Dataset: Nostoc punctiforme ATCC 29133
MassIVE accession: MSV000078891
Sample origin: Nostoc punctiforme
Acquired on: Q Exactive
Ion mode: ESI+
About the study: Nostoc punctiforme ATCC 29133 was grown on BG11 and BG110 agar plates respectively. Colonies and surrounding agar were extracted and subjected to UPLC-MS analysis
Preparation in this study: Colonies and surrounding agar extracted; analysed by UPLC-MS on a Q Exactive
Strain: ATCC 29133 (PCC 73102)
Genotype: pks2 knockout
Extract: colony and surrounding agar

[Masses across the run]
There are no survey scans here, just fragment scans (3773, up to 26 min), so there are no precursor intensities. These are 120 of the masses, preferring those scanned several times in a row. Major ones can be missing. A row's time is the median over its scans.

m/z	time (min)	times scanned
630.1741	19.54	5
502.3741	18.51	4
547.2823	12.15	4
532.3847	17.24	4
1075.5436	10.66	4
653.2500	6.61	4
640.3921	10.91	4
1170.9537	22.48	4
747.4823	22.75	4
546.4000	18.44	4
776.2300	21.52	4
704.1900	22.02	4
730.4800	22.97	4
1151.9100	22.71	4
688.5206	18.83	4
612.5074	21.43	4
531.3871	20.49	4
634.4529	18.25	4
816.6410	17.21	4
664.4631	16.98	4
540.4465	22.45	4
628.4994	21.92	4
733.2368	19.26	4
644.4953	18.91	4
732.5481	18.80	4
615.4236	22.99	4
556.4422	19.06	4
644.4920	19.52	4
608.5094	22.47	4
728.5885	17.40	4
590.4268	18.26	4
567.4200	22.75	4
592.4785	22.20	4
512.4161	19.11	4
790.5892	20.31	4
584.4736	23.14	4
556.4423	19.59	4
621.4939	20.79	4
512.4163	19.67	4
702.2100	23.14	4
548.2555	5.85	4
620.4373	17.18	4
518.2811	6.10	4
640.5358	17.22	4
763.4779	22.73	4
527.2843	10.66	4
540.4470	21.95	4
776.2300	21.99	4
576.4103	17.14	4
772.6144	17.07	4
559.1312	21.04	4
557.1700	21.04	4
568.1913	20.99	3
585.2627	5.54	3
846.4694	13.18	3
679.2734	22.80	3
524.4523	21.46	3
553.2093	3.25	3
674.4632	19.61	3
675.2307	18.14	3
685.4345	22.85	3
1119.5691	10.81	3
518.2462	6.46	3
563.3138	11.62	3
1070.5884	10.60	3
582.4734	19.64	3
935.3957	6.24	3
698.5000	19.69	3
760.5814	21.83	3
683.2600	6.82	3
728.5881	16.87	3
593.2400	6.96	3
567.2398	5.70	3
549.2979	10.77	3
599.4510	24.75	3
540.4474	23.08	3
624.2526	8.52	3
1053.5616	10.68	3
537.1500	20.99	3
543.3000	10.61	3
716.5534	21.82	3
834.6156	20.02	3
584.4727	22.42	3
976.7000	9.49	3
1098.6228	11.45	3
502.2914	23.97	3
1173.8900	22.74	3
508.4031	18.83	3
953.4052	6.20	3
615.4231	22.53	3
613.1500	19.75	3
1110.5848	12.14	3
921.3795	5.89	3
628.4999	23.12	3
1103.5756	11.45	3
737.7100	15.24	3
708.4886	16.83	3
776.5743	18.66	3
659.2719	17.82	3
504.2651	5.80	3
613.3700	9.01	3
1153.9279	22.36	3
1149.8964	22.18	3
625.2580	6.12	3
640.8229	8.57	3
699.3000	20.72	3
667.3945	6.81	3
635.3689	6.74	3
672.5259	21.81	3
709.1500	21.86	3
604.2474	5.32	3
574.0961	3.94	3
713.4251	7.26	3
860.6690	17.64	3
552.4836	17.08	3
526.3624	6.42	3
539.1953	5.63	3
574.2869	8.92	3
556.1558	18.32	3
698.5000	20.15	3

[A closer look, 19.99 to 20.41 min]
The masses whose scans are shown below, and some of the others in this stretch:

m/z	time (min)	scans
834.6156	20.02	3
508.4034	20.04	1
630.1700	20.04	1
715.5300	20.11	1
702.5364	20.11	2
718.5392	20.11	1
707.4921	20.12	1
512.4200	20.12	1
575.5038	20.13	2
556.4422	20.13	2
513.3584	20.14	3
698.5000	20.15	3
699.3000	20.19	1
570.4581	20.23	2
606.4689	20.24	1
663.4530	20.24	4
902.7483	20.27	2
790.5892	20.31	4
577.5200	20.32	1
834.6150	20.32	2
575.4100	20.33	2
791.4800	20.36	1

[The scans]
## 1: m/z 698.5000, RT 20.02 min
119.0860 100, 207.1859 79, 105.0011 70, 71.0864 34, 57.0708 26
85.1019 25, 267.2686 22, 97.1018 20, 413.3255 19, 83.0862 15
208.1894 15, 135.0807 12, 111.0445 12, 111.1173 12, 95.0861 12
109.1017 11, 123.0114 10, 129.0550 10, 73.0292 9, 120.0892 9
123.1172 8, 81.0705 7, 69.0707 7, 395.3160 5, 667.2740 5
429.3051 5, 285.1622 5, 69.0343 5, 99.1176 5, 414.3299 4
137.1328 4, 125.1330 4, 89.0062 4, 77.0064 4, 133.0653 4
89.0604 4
Small ions: 123.1172 C9H15+, 119.0860 C9H11+, 111.1173 C8H15+, 109.1017 C8H13+, 97.1018 C7H13+, 95.0861 C7H11+, 85.1019 C6H13+, 83.0862 C6H11+, 81.0705 C6H9+, 73.0292 C3H5O2+, 71.0864 C5H11+, 69.0707 C5H9+, 57.0708 C4H9+. No confident formula. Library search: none.

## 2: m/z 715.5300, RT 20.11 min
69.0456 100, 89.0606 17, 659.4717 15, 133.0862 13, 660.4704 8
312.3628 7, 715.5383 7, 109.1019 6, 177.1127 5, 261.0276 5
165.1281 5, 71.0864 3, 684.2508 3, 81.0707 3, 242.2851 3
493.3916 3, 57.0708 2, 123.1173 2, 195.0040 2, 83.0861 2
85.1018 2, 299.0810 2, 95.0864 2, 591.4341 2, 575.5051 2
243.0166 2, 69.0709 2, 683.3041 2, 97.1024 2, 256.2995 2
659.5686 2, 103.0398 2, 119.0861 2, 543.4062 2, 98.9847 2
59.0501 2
Mass differences fit C4H8 to 659.4717. Small ions: 109.1019 C8H13+, 89.0606 C4H9O2+, 69.0456 C3H5N2+. No confident formula. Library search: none.

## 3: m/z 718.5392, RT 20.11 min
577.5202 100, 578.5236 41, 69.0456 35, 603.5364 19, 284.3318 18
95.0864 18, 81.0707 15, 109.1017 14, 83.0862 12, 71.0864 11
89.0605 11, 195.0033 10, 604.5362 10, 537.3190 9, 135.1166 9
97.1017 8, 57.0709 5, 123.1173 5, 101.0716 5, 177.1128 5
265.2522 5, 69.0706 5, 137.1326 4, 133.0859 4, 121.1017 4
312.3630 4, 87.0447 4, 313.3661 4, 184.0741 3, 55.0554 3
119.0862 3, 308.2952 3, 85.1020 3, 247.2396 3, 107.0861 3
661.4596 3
phosphatidylethanolamine; PE 34:1; C39H76NO8P; [M+H]+. Only the total of carbons and double bonds is known.
Annotated peaks: 604.5362: C38H70NO4+; 577.5202: C37H69O4+; 284.3318: C19H42N+; 265.2522: C18H33O+; 137.1326: C10H17+; 135.1166: C10H15+; 123.1173: C9H15+; 121.1017: C9H13+; 109.1017: C8H13+; 97.1017: C7H13+; 95.0864: C7H11+; 83.0862: C6H11+; 81.0707: C6H9+; 71.0864: C5H11+; 69.0706: C5H9+; 57.0709: C4H9+

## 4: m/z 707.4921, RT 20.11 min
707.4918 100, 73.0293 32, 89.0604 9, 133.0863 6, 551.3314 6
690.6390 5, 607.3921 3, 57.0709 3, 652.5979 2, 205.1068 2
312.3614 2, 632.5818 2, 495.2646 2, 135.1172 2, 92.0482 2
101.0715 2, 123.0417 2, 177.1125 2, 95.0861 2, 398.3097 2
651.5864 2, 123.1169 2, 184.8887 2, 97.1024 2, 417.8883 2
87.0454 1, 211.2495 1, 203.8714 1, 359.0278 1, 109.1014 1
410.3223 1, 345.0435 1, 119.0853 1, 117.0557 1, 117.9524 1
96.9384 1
Small ions: 135.1172 C10H15+, 123.1169 C9H15+, 101.0715 C4H9N2O+, 95.0861 C7H11+, 89.0604 C4H9O2+, 73.0293 C3H5O2+, 57.0709 C4H9+. No confident formula. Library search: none.

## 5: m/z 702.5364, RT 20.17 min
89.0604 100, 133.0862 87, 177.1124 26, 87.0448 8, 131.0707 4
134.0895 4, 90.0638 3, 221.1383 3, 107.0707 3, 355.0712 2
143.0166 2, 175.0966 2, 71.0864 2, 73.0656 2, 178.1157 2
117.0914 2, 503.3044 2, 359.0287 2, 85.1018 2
Best ion formula, uncertain: C35H76NO12+.
Annotated peaks: 177.1124: C8H17O4+; 133.0862: C6H13O3+; 131.0707: C6H11O3+; 89.0604: C4H9O2+; 87.0448: C4H7O2+
Chance of each structure for C35H72O12 [M+NH4]+: 0.41 CCCCCCCCCCCCCOCCOCCOCCOCCOCCOCCOCCOCCOCCOCCOCCO; 0.59 other

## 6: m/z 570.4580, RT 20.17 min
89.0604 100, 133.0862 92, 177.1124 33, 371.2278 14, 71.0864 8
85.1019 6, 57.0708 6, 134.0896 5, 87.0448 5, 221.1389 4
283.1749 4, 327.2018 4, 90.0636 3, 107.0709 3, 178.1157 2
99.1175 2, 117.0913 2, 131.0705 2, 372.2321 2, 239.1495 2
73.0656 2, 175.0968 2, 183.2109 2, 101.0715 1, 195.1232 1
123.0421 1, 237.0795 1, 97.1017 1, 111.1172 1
Likely formula C29H60O9 ([M+NH4]+, ion C29H64NO9+).
Annotated peaks: 371.2278: C16H35O9+; 177.1124: C8H17O4+; 133.0862: C6H13O3+; 89.0604: C4H9O2+; 87.0448: C4H7O2+; 85.1019: C6H13+; 71.0864: C5H11+; 57.0708: C4H9+
Chance of each structure for C29H60O9 [M+NH4]+: 0.26 CCCCCCCCCCCC(C)OCCOCCOCCOCCOCCOCCOCCOCCO; 0.14 CCCCCCCCCCCCCOCCOCCOCCOCCOCCOCCOCCOCCO; 0.04 CCCCCCCCCCC(CC)OCCOCCOCCOCCOCCOCCOCCOCCO (in silico); 0.03 CCCCCCC(CCCCCC)OCCOCCOCCOCCOCCOCCOCCOCCO (in silico); 0.53 other

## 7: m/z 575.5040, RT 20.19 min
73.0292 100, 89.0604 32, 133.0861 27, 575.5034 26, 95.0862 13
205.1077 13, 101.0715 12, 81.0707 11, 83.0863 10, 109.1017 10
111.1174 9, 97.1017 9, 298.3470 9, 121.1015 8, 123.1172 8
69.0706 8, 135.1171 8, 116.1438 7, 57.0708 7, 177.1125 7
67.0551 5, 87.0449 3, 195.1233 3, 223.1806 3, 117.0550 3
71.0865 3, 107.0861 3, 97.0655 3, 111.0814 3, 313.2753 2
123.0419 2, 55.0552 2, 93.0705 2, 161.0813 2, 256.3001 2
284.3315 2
Best ion formula, uncertain: C37H67O4+.
Annotated peaks: 575.5034: C37H67O4+ precursor; 135.1171: C10H15+; 123.1172: C9H15+; 121.1015: C9H13+; 111.1174: C8H15+; 109.1017: C8H13+; 97.1017: C7H13+; 95.0862: C7H11+; 83.0863: C6H11+; 81.0707: C6H9+; 73.0292: C3H5O2+; 69.0706: C5H9+; 67.0551: C5H7+; 57.0708: C4H9+

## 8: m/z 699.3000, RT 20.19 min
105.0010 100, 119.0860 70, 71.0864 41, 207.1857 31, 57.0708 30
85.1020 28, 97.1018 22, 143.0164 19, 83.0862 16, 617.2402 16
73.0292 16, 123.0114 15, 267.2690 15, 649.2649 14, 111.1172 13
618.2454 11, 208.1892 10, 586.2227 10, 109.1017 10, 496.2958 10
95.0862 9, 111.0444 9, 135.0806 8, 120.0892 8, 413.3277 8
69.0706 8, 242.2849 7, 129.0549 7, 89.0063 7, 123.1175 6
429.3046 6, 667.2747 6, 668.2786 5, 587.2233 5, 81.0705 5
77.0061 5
Small ions: 123.1175 C9H15+, 119.0860 C9H11+, 111.1172 C8H15+, 109.1017 C8H13+, 97.1018 C7H13+, 95.0862 C7H11+, 85.1020 C6H13+, 83.0862 C6H11+, 81.0705 C6H9+, 73.0292 C3H5O2+, 71.0864 C5H11+, 69.0706 C5H9+, 57.0708 C4H9+. No confident formula. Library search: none.

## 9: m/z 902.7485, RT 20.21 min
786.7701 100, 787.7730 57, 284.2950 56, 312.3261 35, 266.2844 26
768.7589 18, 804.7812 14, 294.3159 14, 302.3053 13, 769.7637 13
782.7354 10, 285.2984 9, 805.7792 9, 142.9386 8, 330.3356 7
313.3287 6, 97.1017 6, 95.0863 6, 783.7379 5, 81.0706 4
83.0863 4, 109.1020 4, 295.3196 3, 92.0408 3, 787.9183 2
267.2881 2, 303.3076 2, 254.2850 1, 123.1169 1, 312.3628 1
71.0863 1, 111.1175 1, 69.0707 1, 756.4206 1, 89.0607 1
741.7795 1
Small ions: 97.1017 C7H13+, 95.0863 C7H11+. No confident formula. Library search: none.

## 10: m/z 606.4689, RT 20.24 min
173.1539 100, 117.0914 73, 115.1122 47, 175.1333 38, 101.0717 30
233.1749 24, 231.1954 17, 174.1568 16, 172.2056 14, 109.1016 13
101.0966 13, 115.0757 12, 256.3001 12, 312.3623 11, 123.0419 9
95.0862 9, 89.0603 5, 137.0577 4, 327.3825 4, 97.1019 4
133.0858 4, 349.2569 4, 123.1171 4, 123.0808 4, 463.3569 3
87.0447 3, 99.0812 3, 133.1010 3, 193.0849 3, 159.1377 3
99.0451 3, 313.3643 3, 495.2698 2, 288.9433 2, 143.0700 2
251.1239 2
Small ions: 172.2056 C11H26N+, 109.1016 C8H13+, 101.0717 C4H9N2O+, 95.0862 C7H11+. No confident formula. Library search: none.

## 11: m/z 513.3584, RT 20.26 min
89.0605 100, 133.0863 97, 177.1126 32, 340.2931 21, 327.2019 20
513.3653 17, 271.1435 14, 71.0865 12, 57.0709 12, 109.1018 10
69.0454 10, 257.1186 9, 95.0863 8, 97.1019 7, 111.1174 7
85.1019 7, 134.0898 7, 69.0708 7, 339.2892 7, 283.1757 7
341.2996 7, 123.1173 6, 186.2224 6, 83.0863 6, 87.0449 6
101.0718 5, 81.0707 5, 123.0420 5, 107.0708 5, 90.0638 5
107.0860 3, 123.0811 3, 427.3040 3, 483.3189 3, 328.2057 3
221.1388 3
Small ions: 123.1173 C9H15+, 111.1174 C8H15+, 109.1018 C8H13+, 107.0708 C4H11O3+, 101.0718 C4H9N2O+, 97.1019 C7H13+, 95.0863 C7H11+, 89.0605 C4H9O2+, 87.0449 C4H7O2+, 85.1019 C6H13+, 83.0863 C6H11+, 81.0707 C6H9+, 71.0865 C5H11+, 69.0708 C5H9+, 69.0454 C3H5N2+, 57.0709 C4H9+. No confident formula. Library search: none.

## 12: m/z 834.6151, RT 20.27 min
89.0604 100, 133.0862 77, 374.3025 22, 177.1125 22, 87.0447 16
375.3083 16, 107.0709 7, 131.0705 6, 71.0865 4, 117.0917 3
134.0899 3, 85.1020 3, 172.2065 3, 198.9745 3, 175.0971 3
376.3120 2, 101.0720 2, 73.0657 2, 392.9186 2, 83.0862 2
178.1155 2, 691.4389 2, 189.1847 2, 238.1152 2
Tentatively CCCCCCCCCCCCCOCCOCCOCCOCCOCCOCCOCCOCCOCCOCCOCCOCCOCCOCCO or a related isomer (C41H84O15, [M+NH4]+).
Annotated peaks: 375.3083: C28H39+; 177.1125: C8H17O4+; 133.0862: C6H13O3+; 131.0705: C6H11O3+; 107.0709: C4H11O3+; 89.0604: C4H9O2+; 87.0447: C4H7O2+
Chance of each structure for C41H84O15 [M+NH4]+: 0.37 CCCCCCCCCCCCCOCCOCCOCCOCCOCCOCCOCCOCCOCCOCCOCCOCCOCCOCCO; 0.05 CC(C)CCCCCCCCCCOCCOCCOCCOCCOCCOCCOCCOCCOCCOCCOCCOCCOCCOCCO; 0.58 other

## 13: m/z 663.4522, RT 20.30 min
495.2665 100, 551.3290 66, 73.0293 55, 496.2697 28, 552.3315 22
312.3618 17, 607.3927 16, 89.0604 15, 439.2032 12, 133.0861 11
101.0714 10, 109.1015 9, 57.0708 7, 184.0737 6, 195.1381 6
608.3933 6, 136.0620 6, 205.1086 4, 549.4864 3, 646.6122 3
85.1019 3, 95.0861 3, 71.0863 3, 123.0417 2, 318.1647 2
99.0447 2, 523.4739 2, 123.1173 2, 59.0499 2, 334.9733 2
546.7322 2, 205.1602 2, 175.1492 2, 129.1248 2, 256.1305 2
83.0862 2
Likely formula C42H63O4P ([M+H]+, ion C42H64O4P+).
Annotated peaks: 607.3927: C38H56O4P+; 551.3290: C34H48O4P+; 495.2665: C30H40O4P+; 439.2032: C26H32O4P+; 109.1015: C8H13+; 57.0708: C4H9+
Chance of each structure for C42H63O4P [M+H]+: 0.19 Tris(2,4-di-tert-butylphenyl)phosphate, CC(C)(C)c1ccc(OP(=O)(Oc2ccc(C(C)(C)C)cc2C(C)(C)C)Oc2ccc(C(C)(C)C)cc2C(C)(C)C)c(C(C)(C)C)c1; 0.04 tris(2,5-ditert-butylphenyl) phosphate, CC(C)(C)c1ccc(C(C)(C)C)c(OP(=O)(Oc2cc(C(C)(C)C)ccc2C(C)(C)C)Oc2cc(C(C)(C)C)ccc2C(C)(C)C)c1; 0.04 tris(3,5-ditert-butylphenyl) phosphate, CC(C)(C)c1cc(OP(=O)(Oc2cc(C(C)(C)C)cc(C(C)(C)C)c2)Oc2cc(C(C)(C)C)cc(C(C)(C)C)c2)cc(C(C)(C)C)c1; 0.04 tris(2,3-ditert-butylphenyl) phosphate, CC(C)(C)c1cccc(OP(=O)(Oc2cccc(C(C)(C)C)c2C(C)(C)C)Oc2cccc(C(C)(C)C)c2C(C)(C)C)c1C(C)(C)C; 0.03 tris(3,4-ditert-butylphenyl) phosphate, CC(C)(C)c1ccc(OP(=O)(Oc2ccc(C(C)(C)C)c(C(C)(C)C)c2)Oc2ccc(C(C)(C)C)c(C(C)(C)C)c2)cc1C(C)(C)C; 0.66 other

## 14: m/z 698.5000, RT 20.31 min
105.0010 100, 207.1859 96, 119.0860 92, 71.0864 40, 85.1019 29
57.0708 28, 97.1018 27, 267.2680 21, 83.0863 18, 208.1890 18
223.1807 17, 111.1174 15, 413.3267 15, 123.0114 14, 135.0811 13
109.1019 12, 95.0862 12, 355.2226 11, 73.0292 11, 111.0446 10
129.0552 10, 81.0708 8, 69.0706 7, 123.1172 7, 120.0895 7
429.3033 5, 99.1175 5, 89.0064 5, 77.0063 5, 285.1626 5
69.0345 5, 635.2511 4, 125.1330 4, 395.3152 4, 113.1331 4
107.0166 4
Small ions: 123.1172 C9H15+, 119.0860 C9H11+, 111.1174 C8H15+, 109.1019 C8H13+, 99.1175 C7H15+, 97.1018 C7H13+, 95.0862 C7H11+, 85.1019 C6H13+, 83.0863 C6H11+, 81.0708 C6H9+, 73.0292 C3H5O2+, 71.0864 C5H11+, 69.0706 C5H9+, 57.0708 C4H9+. No confident formula. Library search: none.

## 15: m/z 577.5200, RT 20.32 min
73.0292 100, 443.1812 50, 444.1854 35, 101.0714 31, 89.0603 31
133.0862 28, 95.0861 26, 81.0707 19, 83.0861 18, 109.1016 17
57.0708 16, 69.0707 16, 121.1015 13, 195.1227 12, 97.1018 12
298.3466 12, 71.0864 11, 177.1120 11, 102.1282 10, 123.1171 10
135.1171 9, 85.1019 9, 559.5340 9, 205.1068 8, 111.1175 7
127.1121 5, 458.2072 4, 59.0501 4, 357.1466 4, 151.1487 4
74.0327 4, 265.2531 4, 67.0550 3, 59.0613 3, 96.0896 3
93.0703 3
Composition C37H69O4+; not identified further.
Annotated peaks: 151.1487: C11H19+; 135.1171: C10H15+; 127.1121: C8H15O+; 123.1171: C9H15+; 121.1015: C9H13+; 111.1175: C8H15+; 109.1016: C8H13+; 97.1018: C7H13+; 95.0861: C7H11+; 85.1019: C6H13+; 83.0861: C6H11+; 81.0707: C6H9+; 73.0292: C3H5O2+; 71.0864: C5H11+; 69.0707: C5H9+; 59.0501: C3H7O+; 57.0708: C4H9+

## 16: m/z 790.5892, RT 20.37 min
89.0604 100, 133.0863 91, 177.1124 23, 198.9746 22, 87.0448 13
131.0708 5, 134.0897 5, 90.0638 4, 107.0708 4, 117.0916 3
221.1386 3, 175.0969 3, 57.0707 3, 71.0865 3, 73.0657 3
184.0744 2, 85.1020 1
Best ion formula, uncertain: C39H84NO14+.
Annotated peaks: 177.1124: C8H17O4+; 133.0863: C6H13O3+; 131.0708: C6H11O3+; 89.0604: C4H9O2+; 87.0448: C4H7O2+
Chance of each structure for C39H80O14 [M+NH4]+: 0.47 CCCCCCCCCCCCCOCCOCCOCCOCCOCCOCCOCCOCCOCCOCCOCCOCCOCCO; 0.53 other

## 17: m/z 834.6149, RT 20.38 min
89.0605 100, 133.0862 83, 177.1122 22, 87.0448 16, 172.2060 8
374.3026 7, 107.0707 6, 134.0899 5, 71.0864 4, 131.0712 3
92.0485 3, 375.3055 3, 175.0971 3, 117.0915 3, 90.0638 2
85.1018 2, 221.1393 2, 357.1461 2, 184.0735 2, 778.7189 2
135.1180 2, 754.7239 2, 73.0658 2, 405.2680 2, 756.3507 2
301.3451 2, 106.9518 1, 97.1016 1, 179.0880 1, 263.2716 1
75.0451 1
Tentatively CCCCCCCCCCCCCOCCOCCOCCOCCOCCOCCOCCOCCOCCOCCOCCOCCOCCOCCO or a related isomer (C41H84O15, [M+NH4]+).
Annotated peaks: 177.1122: C8H17O4+; 172.2060: C11H26N+; 133.0862: C6H13O3+; 107.0707: C4H11O3+; 89.0605: C4H9O2+; 87.0448: C4H7O2+
Chance of each structure for C41H84O15 [M+NH4]+: 0.37 CCCCCCCCCCCCCOCCOCCOCCOCCOCCOCCOCCOCCOCCOCCOCCOCCOCCOCCO; 0.05 CC(C)CCCCCCCCCCOCCOCCOCCOCCOCCOCCOCCOCCOCCOCCOCCOCCOCCOCCO; 0.58 other

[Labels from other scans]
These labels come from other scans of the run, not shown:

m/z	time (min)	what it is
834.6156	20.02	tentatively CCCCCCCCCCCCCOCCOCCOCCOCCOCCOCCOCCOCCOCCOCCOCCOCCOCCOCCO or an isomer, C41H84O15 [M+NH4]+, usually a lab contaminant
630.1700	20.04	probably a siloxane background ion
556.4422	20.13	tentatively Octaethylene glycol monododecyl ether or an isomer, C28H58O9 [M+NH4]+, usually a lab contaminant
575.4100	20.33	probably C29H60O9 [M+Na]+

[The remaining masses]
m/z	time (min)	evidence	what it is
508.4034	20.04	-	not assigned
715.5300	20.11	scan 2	not assigned
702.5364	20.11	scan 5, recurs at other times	tentatively C35H76NO12+ (perhaps background, or a peak's tail)
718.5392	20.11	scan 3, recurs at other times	PE 34:1, C39H76NO8P [M+H]+ (perhaps background, or a peak's tail)
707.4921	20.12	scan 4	not assigned
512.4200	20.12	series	likely a PEG-type polymer or detergent, one of a series 44.026 Da apart in neutral mass
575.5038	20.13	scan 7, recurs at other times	tentatively C37H67O4+ (perhaps background, or a peak's tail)
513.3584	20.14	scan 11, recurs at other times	not assigned (perhaps background, or a peak's tail)
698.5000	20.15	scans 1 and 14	not assigned
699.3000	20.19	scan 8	not assigned
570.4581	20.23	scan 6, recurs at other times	probably C29H60O9 [M+NH4]+ (perhaps background, or a peak's tail)
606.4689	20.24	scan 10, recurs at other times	not assigned (perhaps background, or a peak's tail)
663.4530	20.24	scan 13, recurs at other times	probably C42H63O4P [M+H]+ (perhaps background, or a peak's tail)
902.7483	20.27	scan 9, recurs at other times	not assigned (perhaps background, or a peak's tail)
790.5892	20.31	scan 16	tentatively C39H84NO14+
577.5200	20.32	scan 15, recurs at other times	C37H69O4+ (perhaps background, or a peak's tail)
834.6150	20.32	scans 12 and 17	tentatively CCCCCCCCCCCCCOCCOCCOCCOCCOCCOCCOCCOCCOCCOCCOCCOCCOCCOCCO or an isomer, C41H84O15 [M+NH4]+, usually a lab contaminant
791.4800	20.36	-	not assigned